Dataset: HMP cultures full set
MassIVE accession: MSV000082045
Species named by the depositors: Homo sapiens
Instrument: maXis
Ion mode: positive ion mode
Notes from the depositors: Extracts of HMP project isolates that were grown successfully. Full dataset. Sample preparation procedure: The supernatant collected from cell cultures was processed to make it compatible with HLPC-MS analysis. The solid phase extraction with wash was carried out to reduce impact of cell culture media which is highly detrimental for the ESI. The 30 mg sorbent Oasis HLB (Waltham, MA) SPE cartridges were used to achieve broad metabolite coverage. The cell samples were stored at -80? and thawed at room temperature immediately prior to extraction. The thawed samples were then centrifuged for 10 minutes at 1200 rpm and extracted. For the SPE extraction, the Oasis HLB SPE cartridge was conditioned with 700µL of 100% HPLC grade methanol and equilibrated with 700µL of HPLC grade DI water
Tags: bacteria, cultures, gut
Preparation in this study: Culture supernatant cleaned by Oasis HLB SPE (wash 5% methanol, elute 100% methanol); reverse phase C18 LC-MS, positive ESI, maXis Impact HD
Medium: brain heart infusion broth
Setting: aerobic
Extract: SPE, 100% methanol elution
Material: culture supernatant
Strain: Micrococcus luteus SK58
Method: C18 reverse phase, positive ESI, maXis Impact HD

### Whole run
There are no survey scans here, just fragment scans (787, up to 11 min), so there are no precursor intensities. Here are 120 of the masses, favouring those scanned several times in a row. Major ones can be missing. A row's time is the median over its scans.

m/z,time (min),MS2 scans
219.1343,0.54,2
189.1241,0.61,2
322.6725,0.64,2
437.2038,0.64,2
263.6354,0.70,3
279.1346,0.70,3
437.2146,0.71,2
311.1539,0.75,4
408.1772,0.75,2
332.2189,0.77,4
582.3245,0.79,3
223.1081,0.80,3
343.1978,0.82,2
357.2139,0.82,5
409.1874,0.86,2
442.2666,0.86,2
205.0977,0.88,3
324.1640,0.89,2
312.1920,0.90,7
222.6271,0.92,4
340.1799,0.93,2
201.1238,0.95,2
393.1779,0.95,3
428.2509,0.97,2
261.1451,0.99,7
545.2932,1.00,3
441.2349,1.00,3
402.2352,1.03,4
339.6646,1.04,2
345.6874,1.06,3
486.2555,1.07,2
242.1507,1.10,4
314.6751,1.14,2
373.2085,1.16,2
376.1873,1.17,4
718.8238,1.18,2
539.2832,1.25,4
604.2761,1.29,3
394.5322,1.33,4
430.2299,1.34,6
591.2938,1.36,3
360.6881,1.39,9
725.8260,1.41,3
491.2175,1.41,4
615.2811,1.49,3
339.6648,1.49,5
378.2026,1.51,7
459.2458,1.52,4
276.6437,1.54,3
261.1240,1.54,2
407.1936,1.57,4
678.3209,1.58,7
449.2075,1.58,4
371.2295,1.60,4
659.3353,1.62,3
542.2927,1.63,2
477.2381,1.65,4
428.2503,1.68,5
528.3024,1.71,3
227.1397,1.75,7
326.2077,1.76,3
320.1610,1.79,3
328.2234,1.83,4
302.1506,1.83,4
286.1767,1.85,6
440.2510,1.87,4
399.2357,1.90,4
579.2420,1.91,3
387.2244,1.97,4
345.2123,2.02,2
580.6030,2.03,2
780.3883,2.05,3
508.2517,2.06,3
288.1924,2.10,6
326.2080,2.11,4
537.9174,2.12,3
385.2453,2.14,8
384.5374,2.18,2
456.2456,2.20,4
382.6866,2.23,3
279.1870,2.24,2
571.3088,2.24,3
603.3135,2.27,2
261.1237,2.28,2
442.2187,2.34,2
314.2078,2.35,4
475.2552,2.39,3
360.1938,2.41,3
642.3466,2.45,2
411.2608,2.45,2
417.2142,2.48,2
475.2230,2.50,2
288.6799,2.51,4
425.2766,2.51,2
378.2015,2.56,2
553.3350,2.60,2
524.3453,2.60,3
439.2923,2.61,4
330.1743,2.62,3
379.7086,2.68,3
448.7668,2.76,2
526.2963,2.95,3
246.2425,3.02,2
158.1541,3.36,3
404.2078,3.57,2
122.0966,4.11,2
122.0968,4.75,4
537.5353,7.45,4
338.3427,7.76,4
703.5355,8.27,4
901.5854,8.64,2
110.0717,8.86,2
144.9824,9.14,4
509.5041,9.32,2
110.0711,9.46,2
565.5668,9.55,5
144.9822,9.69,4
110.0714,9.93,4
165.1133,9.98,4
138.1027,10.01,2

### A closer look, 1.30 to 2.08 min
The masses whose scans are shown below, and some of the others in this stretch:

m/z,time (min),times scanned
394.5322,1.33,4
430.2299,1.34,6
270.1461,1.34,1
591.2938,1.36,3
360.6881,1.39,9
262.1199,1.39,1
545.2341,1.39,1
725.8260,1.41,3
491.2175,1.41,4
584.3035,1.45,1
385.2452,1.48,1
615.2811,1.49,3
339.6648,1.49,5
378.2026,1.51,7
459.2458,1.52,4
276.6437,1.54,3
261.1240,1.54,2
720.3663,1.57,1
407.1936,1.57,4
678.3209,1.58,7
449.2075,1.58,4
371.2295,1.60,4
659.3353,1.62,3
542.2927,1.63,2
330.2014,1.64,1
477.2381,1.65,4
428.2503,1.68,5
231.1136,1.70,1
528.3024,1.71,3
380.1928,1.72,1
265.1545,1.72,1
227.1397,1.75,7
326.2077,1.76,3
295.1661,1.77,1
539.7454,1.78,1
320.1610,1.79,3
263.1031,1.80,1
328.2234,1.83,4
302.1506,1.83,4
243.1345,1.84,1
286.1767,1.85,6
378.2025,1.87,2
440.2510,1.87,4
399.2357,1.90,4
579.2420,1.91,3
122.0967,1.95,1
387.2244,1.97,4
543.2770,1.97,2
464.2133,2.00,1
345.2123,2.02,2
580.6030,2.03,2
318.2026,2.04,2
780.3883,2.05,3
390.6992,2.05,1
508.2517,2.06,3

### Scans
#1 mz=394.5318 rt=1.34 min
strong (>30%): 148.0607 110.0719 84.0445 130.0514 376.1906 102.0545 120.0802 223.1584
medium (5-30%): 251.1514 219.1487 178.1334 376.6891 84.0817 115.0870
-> By mass alone: 115.0870 C5H11N2O+, 102.0545 C4H8NO2+, 84.0817 C5H10N+, 84.0445 C4H6NO+. Possible markers: 84.0817 (lysine or pipecolate immonium), 84.0445 (glutamate or glutamine fragment).

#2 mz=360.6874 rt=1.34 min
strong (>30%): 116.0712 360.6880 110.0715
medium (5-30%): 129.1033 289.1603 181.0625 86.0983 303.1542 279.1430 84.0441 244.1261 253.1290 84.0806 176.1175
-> By mass alone: 129.1033 C6H13N2O+, 116.0712 C5H10NO2+, 84.0806 C5H10N+, 84.0441 C4H6NO+.

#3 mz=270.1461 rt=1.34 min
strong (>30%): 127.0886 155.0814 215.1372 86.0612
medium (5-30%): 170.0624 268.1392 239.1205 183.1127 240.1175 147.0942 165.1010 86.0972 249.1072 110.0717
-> Best ion formula, uncertain: C12H20N3O4+. This scan alone may not settle the call.

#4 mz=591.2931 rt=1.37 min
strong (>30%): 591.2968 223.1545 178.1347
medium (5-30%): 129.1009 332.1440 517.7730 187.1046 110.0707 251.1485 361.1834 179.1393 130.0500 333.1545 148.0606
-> By mass alone: 130.0500 C5H8NO3+.

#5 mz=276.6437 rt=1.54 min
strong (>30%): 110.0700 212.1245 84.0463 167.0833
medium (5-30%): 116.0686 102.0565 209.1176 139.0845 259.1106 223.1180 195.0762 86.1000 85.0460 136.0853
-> No annotation.

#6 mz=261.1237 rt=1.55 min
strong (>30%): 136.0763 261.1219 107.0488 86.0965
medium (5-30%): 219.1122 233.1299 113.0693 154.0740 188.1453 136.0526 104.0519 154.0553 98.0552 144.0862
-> [M+H]+ of C14H16N2O3; probably cyclo(tyrosyl-prolyl), O=C1NC(Cc2ccc(O)cc2)C(=O)N2CCCC12 or a near isomer. Likely class: Carboxylic acids and derivatives.
Fragment ions: 86.0965 C5H12N+ (C9H5NO3 lost) | 107.0488 C7H7O+ (C7H10N2O2 lost) | 136.0526 C8H8O2+• | 136.0763 C8H10NO+ (C6H7NO2 lost) | 154.0740 C7H10N2O2+• | 219.1122 C12H15N2O2+ (C2H2O lost) | 233.1299 C13H17N2O2+ (CO lost) | 261.1219 C14H17N2O3+ (precursor)
Ranked candidates for C14H16N2O3 [M+H]+: 0.35 cyclo(tyrosyl-prolyl), O=C1NC(Cc2ccc(O)cc2)C(=O)N2CCCC12 | 0.65 other

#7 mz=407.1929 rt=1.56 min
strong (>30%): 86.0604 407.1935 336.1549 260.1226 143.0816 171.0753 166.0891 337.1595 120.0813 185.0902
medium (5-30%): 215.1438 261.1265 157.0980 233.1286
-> Best ion formula, uncertain: C19H27N4O6+.
Fragment ions: 86.0604 C4H8NO+ | 120.0813 C8H10N+ | 143.0816 C6H11N2O2+ | 157.0980 C7H13N2O2+ | 215.1438 C15H19O+ (C4H8N4O5 lost) | 233.1286 C13H17N2O2+ (C6H10N2O4 lost) | 260.1226 C10H18N3O5+ (C9H9NO lost) | 336.1549 C16H22N3O5+ (C3H5NO lost) | 407.1935 C19H27N4O6+ (precursor)

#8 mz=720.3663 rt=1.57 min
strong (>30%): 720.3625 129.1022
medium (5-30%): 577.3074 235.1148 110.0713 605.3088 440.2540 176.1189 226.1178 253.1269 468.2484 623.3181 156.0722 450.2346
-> Not annotated.

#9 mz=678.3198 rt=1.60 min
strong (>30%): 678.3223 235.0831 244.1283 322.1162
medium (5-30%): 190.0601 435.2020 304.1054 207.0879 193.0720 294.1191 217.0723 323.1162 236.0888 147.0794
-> Best ion formula, uncertain: C29H44N9O10+.
Fragment ions: 147.0794 C8H9N3+• | 678.3223 C29H44N9O10+ (precursor)

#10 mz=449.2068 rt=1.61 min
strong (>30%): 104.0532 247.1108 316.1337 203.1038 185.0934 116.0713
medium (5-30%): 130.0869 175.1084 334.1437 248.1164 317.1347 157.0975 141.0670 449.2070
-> [M+H]+ of C18H32N4O7S; probably CSCCC(NC(=O)C(NC(=O)C(N)C(C)O)C(C)O)C(=O)N1CCCC1C(=O)O or a near isomer. Likely class: Carboxylic acids and derivatives.
Fragment ions: 104.0532 C4H10NS+ | 116.0713 C5H10NO2+ | 130.0869 C6H12NO2+ | 141.0670 C6H9N2O2+ | 157.0975 C7H13N2O2+ | 175.1084 C7H15N2O3+ | 185.0934 C8H13N2O3+ | 203.1038 C8H15N2O4+ | 247.1108 C10H19N2O3S+ | 316.1337 C13H22N3O4S+ (C5H11NO3 lost) | 334.1437 C13H24N3O5S+ (C5H9NO2 lost) | 449.2070 C18H33N4O7S+ (precursor)

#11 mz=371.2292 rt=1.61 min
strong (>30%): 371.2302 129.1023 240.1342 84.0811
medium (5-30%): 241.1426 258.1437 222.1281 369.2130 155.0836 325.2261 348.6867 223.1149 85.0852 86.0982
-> Best ion formula, uncertain: C17H31N4O5+.
Fragment ions: 84.0811 C5H10N+ | 129.1023 C6H13N2O+ | 222.1281 C16H16N+ | 240.1342 C11H18N3O3+ (C6H13NO2 lost) | 258.1437 C11H20N3O4+ (C6H11NO lost) | 325.2261 C16H29N4O3+ (CH2O2 lost) | 371.2302 C17H31N4O5+ (precursor)

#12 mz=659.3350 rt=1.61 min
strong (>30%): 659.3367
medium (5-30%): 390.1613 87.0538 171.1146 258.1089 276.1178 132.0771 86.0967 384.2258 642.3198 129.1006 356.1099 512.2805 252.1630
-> Ion C27H47N8O11+, likely [M+H]+ of C27H46N8O11; structure open. Likely class: Polypeptides. This scan alone may not settle the call.
Fragment ions: 86.0967 C5H12N+ | 132.0771 C4H10N3O2+ | 252.1630 C17H20N2+• | 659.3367 C27H47N8O11+ (precursor)

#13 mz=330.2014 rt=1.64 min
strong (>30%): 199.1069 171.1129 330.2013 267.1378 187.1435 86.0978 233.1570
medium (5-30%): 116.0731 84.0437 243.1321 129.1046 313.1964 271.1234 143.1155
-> Best ion formula, uncertain: C15H28N3O5+.
Fragment ions: 84.0437 C4H6NO+ | 86.0978 C5H12N+ | 171.1129 C8H15N2O2+ (C7H13NO3 lost) | 187.1435 C9H19N2O2+ (C6H9NO3 lost) | 199.1069 C9H15N2O3+ (C6H13NO2 lost) | 330.2013 C15H28N3O5+ (precursor)

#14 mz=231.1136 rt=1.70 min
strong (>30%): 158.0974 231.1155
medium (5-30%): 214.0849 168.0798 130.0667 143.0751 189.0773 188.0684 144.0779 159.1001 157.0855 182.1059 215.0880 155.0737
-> [M+H]+ of C13H14N2O2, probably Tetrahydroharman-3-carboxylic acid, CC1NC(C(=O)O)Cc2c1[nH]c1ccccc21. Likely class: Harmala alkaloids. This scan alone may not settle the call.
Fragment ions: 158.0974 C11H12N+ (C2H3NO2 lost) | 168.0798 C12H10N+ (CH5NO2 lost) | 189.0773 C11H11NO2+• | 214.0849 C13H12NO2+ (NH3 lost) | 231.1155 C13H15N2O2+ (precursor)
Ranked candidates for C13H14N2O2 [M+H]+: 0.79 Tetrahydroharman-3-carboxylic acid, CC1NC(C(=O)O)Cc2c1[nH]c1ccccc21 | 0.21 other

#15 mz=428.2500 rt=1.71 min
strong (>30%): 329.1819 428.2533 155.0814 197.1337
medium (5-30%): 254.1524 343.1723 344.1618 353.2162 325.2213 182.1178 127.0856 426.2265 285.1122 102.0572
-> [M+H]+ of C19H33N5O6; probably CC(C)C(N)C(=O)N1CCCC1C(=O)NCC(=O)NC(C(=O)NCC(=O)O)C(C)C or a near isomer.
Fragment ions: 155.0814 C7H11N2O2+ | 182.1178 C10H16NO2+ | 197.1337 C15H17+ | 329.1819 C14H25N4O5+ (C5H9NO lost) | 343.1723 C15H25N3O6+• | 353.2162 C17H29N4O4+ (C2H5NO2 lost) | 428.2533 C19H34N5O6+ (precursor)

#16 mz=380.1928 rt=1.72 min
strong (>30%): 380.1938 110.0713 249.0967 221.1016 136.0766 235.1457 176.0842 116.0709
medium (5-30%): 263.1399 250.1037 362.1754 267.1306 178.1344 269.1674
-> Ion C17H26N5O5+, likely [M+H]+ of C17H25N5O5; structure open. Likely class: Polypeptides.
Fragment ions: 110.0713 C5H8N3+ | 116.0709 C5H10NO2+ | 136.0766 C8H10NO+ | 176.0842 C11H12O2+• | 178.1344 C10H16N3+ | 235.1457 C13H19N2O2+ (C4H7N3O3 lost) | 249.0967 C11H13N4O3+ (C6H13NO2 lost) | 263.1399 C14H19N2O3+ (C3H7N3O2 lost) | 380.1938 C17H26N5O5+ (precursor)

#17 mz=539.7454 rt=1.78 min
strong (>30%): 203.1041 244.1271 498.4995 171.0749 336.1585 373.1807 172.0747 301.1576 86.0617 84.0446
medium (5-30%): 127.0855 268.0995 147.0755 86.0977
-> By mass alone: 147.0755 C5H11N2O3+, 86.0977 C5H12N+, 84.0446 C4H6NO+. Possible markers: 86.0977 (leucine or isoleucine immonium), 84.0446 (glutamate or glutamine fragment).

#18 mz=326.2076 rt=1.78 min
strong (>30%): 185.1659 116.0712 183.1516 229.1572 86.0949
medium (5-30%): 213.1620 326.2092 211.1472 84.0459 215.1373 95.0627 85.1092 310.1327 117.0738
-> Ion C16H28N3O4+, likely [M+H]+ of C16H27N3O4; structure open.
Fragment ions: 116.0712 C5H10NO2+ | 185.1659 C10H21N2O+ (C6H7NO3 lost) | 229.1572 C14H19N3+• | 326.2092 C16H28N3O4+ (precursor)
Ranked candidates for C16H27N3O4 [M+H]+: 0.19 Pro-Ile-Pro, CCC(C)C(NC(=O)C1CCCN1)C(=O)N1CCCC1C(=O)O | 0.18 Pro-Leu-Pro, CC(C)CC(NC(=O)C1CCCN1)C(=O)N1CCCC1C(=O)O | 0.12 Leu-Pro-Pro, CC(C)CC(N)C(=O)N1CCCC1C(=O)N1CCCC1C(=O)O | 0.51 other

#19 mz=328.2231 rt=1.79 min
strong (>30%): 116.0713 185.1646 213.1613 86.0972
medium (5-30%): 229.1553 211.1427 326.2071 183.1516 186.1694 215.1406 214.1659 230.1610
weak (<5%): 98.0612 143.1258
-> Ion C16H30N3O4+, likely [M+H]+ of C16H29N3O4; structure open. Likely class: Carboxylic acids and derivatives.
Fragment ions: 86.0972 C5H12N+ | 98.0612 C5H8NO+ | 116.0713 C5H10NO2+ | 185.1646 C10H21N2O+ (C6H9NO3 lost) | 213.1613 C11H21N2O2+ (C5H9NO2 lost) | 215.1406 C10H19N2O3+ (C6H11NO lost) | 229.1553 C11H21N2O3+ (C5H9NO lost)
Ranked candidates for C16H29N3O4 [M+H]+: 0.10 Ile-Val-Pro, CCC(C)C(N)C(=O)NC(C(=O)N1CCCC1C(=O)O)C(C)C | 0.08 Val-Ile-Pro, CCC(C)C(NC(=O)C(N)C(C)C)C(=O)N1CCCC1C(=O)O | 0.06 Leu-Val-Pro, CC(C)CC(N)C(=O)NC(C(=O)N1CCCC1C(=O)O)C(C)C | 0.04 Val-Leu-Pro, CC(C)CC(NC(=O)C(N)C(C)C)C(=O)N1CCCC1C(=O)O | 0.72 other

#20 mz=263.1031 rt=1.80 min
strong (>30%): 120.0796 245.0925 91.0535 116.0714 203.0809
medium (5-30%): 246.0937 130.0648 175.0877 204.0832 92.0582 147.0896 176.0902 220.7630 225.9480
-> Ion formula C13H15N2O4+; adduct and structure open. Likely class: Carboxylic acids and derivatives.
Fragment ions: 91.0535 C7H7+ (C6H8N2O4 lost) | 116.0714 C5H10NO2+ (C8H5NO2 lost) | 130.0648 C9H8N+ (C4H7NO4 lost) | 175.0877 C10H11N2O+ (C3H4O3 lost) | 203.0809 C11H11N2O2+ (C2H4O2 lost) | 245.0925 C13H13N2O3+ (H2O lost)

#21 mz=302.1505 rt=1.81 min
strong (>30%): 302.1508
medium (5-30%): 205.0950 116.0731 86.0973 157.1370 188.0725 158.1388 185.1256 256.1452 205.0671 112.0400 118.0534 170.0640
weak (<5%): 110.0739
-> Ion formula C16H20N3O3+; adduct and structure open. This scan alone may not settle the call.

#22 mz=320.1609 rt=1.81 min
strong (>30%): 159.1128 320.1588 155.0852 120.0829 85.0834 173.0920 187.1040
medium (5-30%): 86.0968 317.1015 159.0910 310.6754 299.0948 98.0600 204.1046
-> By mass alone: 86.0968 C5H12N+. Possible markers: 86.0968 (leucine or isoleucine immonium).

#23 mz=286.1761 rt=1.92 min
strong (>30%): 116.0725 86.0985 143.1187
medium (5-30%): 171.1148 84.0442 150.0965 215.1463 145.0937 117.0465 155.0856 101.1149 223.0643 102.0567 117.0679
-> Ion formula C13H24N3O4+; adduct and structure open. This scan alone may not settle the call. Some main peaks are unassigned, so the spectrum may be mixed.

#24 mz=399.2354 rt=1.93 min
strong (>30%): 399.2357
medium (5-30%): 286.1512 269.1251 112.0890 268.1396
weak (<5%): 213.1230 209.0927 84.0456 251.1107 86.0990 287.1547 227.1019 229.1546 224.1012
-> Ion C17H31N6O5+, likely [M+H]+ of C17H30N6O5; structure open. This scan alone may not settle the call.
Fragment ions: 84.0456 C4H6NO+ | 209.0927 C10H13N2O3+ (C7H18N4O2 lost) | 213.1230 C10H17N2O3+ (C7H14N4O2 lost) | 227.1019 C10H15N2O4+ (C7H16N4O lost) | 229.1546 C11H21N2O3+ (C6H10N4O2 lost) | 251.1107 C6H15N6O5+ (C11H16 lost) | 268.1396 C11H18N5O3+ (C6H13NO2 lost) | 269.1251 C11H17N4O4+ (C6H14N2O lost) | 286.1512 C11H20N5O4+ (C6H11NO lost) | 399.2357 C17H31N6O5+ (precursor)

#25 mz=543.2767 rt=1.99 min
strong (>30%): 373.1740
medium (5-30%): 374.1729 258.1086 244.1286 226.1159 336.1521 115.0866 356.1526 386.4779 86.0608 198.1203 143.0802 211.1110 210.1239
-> Ion C23H39N6O9+, likely [M+H]+ of C23H38N6O9; structure open. This scan alone may not settle the call.
Fragment ions: 86.0608 C4H8NO+ | 115.0866 C5H11N2O+ | 210.1239 C10H16N3O2+ | 211.1110 C15H15O+ | 226.1159 C5H16N5O5+ | 244.1286 C10H18N3O4+ | 258.1086 C10H16N3O5+ | 336.1521 C11H22N5O7+ | 356.1526 C20H22NO5+
Ranked candidates for C23H38N6O9 [M+H]+: 0.11 CCC(C)C(NC(=O)CN)C(=O)N1CCCC1C(=O)NC(CCC(N)=O)C(=O)NC(CCC(=O)O)C(=O)O (in silico) | 0.09 CC(C)CC(NC(=O)CN)C(=O)N1CCCC1C(=O)NC(CCC(N)=O)C(=O)NC(CCC(=O)O)C(=O)O (in silico) | 0.80 other

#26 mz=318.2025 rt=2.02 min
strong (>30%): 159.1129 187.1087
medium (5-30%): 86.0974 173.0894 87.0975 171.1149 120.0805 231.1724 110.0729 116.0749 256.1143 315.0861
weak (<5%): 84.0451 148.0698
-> Best ion formula, uncertain: C14H28N3O5+. Likely class: Carboxylic acids and derivatives.
Fragment ions: 84.0451 C4H6NO+ | 86.0974 C5H12N+ | 120.0805 C8H10N+ | 159.1129 C7H15N2O2+ (C7H13NO3 lost) | 187.1087 C8H15N2O3+ (C6H13NO2 lost) | 231.1724 C11H23N2O3+ (C3H5NO2 lost)
Ranked candidates for C14H27N3O5 [M+H]+: 0.21 Ser-Val-Leu, CC(C)CC(NC(=O)C(NC(=O)C(N)CO)C(C)C)C(=O)O | 0.07 Ser-Val-Ile, CCC(C)C(NC(=O)C(NC(=O)C(N)CO)C(C)C)C(=O)O | 0.05 Leu-Ser-Val, CC(C)CC(N)C(=O)NC(CO)C(=O)NC(C(=O)O)C(C)C | 0.67 other

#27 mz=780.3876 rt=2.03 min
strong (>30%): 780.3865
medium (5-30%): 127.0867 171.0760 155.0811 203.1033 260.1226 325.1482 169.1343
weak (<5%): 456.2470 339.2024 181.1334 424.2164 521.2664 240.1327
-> Ion C34H54N9O12+, likely [M+H]+ of C34H53N9O12; structure open.
Fragment ions: 127.0867 C6H11N2O+ | 155.0811 C7H11N2O2+ | 169.1343 C9H17N2O+ | 171.0760 C7H11N2O3+ | 181.1334 C10H17N2O+ | 780.3865 C34H54N9O12+ (precursor)

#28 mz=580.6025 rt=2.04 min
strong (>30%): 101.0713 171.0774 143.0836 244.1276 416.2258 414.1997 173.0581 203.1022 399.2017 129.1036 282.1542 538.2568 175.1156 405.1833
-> Best ion formula, uncertain: C38H78NO2+. Some main peaks are unassigned, so the spectrum may be mixed.

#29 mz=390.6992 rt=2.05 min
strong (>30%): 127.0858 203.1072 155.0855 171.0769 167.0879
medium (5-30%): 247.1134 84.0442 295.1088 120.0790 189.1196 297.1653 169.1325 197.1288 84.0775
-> By mass alone: 155.0855 C12H11+, 84.0442 C4H6NO+. Possible markers: 84.0442 (glutamate or glutamine fragment).

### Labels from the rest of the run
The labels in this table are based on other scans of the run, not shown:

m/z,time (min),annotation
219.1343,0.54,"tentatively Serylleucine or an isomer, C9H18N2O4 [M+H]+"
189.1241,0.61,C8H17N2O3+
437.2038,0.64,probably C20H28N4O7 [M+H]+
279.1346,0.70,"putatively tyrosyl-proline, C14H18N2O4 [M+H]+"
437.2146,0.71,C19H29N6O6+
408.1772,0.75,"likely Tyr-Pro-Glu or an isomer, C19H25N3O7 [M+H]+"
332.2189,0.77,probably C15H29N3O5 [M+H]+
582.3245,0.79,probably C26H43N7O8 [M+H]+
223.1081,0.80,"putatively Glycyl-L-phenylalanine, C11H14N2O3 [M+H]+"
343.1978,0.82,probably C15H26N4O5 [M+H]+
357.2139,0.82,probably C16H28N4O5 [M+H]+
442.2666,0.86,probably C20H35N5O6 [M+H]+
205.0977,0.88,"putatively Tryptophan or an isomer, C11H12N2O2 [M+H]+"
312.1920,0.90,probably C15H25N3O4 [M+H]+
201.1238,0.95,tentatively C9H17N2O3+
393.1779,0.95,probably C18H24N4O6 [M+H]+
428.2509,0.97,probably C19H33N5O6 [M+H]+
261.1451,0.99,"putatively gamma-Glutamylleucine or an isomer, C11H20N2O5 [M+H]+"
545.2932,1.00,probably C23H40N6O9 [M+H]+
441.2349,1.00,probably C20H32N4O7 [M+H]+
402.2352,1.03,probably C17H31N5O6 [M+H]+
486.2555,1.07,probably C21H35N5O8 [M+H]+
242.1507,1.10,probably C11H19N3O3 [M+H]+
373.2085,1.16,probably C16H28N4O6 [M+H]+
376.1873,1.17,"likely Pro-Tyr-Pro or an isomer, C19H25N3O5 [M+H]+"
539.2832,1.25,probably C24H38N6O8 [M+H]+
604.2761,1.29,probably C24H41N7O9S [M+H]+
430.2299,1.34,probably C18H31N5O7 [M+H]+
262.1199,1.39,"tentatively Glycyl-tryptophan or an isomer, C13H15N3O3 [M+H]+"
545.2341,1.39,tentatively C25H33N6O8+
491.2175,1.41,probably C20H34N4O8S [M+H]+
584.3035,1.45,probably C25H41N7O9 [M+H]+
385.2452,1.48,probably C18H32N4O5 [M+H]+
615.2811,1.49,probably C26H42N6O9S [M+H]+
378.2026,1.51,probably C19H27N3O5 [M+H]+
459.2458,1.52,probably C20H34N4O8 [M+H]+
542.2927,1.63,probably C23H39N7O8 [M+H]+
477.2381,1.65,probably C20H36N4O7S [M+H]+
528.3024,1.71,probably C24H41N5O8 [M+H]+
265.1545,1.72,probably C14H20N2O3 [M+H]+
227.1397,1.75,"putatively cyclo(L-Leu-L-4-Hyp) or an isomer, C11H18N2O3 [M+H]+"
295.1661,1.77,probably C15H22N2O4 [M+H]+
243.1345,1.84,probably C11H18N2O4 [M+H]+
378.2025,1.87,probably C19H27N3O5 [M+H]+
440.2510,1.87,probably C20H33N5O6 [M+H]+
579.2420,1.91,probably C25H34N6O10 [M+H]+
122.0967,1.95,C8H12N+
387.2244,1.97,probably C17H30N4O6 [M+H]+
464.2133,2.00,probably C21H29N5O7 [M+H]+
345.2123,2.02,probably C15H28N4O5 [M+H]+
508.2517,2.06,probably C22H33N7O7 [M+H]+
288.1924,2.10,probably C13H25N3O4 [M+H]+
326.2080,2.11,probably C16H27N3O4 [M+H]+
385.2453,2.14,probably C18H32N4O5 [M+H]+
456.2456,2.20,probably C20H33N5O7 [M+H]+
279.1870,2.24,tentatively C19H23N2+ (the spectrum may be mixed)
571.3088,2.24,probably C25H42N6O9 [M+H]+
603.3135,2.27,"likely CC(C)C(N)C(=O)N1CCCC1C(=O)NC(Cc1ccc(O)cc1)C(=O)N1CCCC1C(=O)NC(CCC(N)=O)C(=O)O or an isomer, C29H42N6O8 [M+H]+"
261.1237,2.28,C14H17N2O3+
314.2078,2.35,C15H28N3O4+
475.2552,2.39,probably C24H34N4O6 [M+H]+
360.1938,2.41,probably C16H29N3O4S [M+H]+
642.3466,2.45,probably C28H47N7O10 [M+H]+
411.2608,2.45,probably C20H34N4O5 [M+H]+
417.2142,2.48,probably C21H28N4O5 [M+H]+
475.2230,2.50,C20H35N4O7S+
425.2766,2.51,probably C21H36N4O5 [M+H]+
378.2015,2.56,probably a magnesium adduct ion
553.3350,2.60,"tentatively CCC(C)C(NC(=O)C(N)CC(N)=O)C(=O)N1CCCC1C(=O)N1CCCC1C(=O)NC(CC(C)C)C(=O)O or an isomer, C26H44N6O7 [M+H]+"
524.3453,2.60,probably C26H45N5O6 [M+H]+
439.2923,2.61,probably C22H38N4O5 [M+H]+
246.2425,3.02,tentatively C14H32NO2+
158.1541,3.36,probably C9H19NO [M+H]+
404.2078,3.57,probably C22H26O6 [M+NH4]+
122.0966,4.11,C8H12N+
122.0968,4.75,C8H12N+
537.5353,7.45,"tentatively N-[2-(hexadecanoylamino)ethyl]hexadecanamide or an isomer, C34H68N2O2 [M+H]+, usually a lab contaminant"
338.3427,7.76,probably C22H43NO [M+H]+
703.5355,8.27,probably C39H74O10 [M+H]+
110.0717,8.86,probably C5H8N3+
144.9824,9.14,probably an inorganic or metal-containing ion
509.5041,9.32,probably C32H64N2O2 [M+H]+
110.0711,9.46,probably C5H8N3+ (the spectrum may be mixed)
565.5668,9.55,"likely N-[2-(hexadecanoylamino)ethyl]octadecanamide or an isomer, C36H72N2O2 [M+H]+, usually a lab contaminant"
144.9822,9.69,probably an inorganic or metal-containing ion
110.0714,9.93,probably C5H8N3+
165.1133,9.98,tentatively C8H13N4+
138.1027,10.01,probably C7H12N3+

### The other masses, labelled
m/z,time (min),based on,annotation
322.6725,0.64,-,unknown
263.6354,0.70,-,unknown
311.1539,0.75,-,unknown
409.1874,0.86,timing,probably [2M+H]+ of the molecule that gives 205.0977 (putatively Tryptophan or an isomer)
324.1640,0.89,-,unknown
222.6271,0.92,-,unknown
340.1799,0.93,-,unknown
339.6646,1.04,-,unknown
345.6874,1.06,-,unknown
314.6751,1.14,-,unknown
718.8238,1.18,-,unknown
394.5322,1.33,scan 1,unknown
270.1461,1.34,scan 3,tentatively C12H20N3O4+
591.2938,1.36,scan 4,unknown
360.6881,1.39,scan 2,unknown
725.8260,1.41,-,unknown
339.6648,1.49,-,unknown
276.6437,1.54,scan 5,unknown
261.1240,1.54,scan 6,"likely cyclo(tyrosyl-prolyl) or an isomer, C14H16N2O3 [M+H]+"
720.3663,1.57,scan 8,unknown
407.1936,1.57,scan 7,tentatively C19H27N4O6+
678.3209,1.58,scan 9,tentatively C29H44N9O10+
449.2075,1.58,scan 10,"likely CSCCC(NC(=O)C(NC(=O)C(N)C(C)O)C(C)O)C(=O)N1CCCC1C(=O)O or an isomer, C18H32N4O7S [M+H]+"
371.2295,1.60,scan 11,tentatively C17H31N4O5+
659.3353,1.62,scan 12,probably C27H46N8O11 [M+H]+
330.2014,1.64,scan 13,tentatively C15H28N3O5+
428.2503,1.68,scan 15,"likely CC(C)C(N)C(=O)N1CCCC1C(=O)NCC(=O)NC(C(=O)NCC(=O)O)C(C)C or an isomer, C19H33N5O6 [M+H]+"
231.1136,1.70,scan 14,"likely Tetrahydroharman-3-carboxylic acid, C13H14N2O2 [M+H]+"
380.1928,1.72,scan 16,probably C17H25N5O5 [M+H]+
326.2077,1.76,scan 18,probably C16H27N3O4 [M+H]+
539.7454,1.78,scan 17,unknown
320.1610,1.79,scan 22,unknown
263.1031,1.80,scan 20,C13H15N2O4+
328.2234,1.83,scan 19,probably C16H29N3O4 [M+H]+
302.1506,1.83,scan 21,probably C16H20N3O3+
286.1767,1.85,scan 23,probably C13H24N3O4+ (the spectrum may be mixed)
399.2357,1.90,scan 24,probably C17H30N6O5 [M+H]+
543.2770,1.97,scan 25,probably C23H38N6O9 [M+H]+
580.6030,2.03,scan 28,tentatively C38H78NO2+ (the spectrum may be mixed)
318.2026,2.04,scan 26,tentatively C14H28N3O5+
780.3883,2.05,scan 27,probably C34H53N9O12 [M+H]+
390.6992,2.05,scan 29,unknown
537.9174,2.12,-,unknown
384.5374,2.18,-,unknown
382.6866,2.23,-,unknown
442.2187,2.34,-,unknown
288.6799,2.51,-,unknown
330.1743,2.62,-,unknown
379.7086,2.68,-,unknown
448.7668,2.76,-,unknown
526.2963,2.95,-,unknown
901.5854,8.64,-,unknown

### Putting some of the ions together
- At 0.88 min, 2 masses probably come from one molecule, putatively Tryptophan or an isomer (C11H12N2O2): 205.0977 [M+H]+ and 409.1874 [2M+H]+.